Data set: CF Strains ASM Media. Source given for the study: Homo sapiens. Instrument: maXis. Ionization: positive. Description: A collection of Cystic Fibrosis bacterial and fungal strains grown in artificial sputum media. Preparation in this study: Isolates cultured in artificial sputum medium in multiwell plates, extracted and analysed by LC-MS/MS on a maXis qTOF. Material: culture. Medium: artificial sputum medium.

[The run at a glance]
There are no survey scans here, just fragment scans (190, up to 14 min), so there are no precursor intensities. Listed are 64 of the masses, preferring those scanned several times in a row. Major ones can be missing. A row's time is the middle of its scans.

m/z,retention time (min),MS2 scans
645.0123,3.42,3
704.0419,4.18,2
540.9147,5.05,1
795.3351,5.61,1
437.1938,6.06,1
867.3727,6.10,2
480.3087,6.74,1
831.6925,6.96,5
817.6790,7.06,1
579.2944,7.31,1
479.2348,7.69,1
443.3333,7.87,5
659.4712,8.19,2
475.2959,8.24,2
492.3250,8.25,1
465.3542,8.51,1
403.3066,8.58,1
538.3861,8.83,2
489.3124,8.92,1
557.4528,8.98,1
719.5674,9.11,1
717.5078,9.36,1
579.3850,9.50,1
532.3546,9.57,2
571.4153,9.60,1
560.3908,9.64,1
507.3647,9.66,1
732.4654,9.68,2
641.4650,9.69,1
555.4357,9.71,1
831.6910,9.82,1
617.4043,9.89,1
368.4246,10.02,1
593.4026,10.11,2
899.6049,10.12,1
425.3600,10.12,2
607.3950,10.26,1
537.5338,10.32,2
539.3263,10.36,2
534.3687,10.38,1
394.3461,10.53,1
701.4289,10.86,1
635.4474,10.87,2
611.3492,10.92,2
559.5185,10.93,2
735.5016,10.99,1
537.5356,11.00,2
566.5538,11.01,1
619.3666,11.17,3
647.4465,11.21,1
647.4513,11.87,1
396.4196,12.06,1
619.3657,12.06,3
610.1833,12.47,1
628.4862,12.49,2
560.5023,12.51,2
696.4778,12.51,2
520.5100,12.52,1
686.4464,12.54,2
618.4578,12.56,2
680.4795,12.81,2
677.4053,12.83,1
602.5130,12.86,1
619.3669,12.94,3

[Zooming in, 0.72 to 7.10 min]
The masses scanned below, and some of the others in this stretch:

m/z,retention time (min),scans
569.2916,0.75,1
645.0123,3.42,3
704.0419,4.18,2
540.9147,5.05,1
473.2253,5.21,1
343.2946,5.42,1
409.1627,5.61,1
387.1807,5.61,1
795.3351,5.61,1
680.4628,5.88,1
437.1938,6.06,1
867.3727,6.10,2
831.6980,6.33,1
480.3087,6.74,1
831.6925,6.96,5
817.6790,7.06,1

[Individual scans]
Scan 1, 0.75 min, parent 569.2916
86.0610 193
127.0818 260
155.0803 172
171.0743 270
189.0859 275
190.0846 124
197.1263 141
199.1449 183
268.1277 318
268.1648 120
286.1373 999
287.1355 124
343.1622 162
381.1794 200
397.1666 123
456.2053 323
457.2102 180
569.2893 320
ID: C25H41N6O9+; most likely C25H40N6O9 as [M+H]+. No structure assigned. A better scan would help confirm this.
Peak formulas, by exact mass: 86.0610 = C4H8NO+; 199.1449 = C10H19N2O2+; 268.1648 = C13H22N3O3+; 343.1622 = C14H23N4O6+; 456.2053 = C19H30N5O8+; 457.2102 = C23H29N4O6+; 569.2893 = C25H41N6O9+ precursor

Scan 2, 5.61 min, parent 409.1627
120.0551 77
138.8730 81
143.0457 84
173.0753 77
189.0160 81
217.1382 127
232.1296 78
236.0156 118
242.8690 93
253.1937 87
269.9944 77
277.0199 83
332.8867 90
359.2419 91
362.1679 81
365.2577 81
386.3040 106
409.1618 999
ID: Best ion formula, uncertain: C22H26NaO6+. A better scan would help confirm this.

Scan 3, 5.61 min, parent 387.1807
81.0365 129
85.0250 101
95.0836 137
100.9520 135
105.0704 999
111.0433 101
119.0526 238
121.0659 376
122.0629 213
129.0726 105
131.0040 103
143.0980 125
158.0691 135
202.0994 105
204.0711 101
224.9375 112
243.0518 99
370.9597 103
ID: C22H27O6+; most likely C22H26O6 as [M+H]+. No structure assigned. Some main peaks are unassigned, so the spectrum may be mixed.

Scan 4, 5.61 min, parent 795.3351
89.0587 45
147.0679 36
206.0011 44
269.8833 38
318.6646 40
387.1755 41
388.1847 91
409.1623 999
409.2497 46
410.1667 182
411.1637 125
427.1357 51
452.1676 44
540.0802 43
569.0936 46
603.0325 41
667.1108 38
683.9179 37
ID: Appears at about the same time as scan 3, and the two masses fit one molecule, C22H26O6, as [M+H]+ there and [2M+Na]+ here. That would make the ion C44H52NaO12+.

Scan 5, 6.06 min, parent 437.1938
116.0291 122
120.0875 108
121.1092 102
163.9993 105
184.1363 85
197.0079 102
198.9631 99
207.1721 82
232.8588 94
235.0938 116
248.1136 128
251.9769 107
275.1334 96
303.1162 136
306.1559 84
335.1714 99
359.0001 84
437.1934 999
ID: Best ion formula, uncertain: C24H30NaO6+. A better scan would help confirm this.

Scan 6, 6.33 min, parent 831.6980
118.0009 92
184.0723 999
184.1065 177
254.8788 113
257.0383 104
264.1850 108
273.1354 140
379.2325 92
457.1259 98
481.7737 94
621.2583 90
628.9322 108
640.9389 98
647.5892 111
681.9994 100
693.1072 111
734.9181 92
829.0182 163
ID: A weak lead: SM 42:0;O4, C47H97N2O8P, [M+H-H2O]+.
Peak formulas, by exact mass: 184.0723 = C5H15NO4P+

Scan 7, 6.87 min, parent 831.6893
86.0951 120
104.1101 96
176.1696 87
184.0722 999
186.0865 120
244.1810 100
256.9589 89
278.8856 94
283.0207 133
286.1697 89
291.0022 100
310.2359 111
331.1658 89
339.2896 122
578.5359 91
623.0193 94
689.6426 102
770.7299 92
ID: Best ion formula, uncertain: C47H96N2O7P+.
Peak formulas, by exact mass: 86.0951 = C5H12N+; 184.0722 = C5H15NO4P+; 310.2359 = C18H32NO3+

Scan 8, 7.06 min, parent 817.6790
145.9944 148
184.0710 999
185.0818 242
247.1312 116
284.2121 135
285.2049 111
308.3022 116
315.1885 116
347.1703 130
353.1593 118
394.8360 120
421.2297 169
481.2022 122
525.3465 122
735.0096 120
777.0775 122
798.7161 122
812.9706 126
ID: Best ion formula, uncertain: C46H94N2O7P+.

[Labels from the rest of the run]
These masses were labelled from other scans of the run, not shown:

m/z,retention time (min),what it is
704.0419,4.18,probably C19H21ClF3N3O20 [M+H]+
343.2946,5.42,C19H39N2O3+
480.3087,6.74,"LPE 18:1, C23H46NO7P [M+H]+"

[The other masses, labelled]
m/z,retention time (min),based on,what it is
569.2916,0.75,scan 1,probably C25H40N6O9 [M+H]+
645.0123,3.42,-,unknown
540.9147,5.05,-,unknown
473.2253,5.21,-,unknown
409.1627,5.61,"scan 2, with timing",probably [M+Na]+ of the molecule that gives 387.1807 (C22H26O6)
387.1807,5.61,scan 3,probably C22H26O6 [M+H]+ (the spectrum may be mixed)
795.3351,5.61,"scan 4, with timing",probably [2M+Na]+ of the molecule that gives 387.1807 (C22H26O6)
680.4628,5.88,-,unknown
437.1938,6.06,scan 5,tentatively C24H30NaO6+
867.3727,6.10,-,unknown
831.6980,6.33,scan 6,"tentatively SM 42:0;O4, C47H97N2O8P [M+H-H2O]+"
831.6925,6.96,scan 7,tentatively C47H96N2O7P+
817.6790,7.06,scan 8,tentatively C46H94N2O7P+

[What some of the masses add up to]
- At 5.61 min, 3 masses probably come from one molecule, C22H26O6: 387.1807 [M+H]+, 409.1627 [M+Na]+ and 795.3351 [2M+Na]+.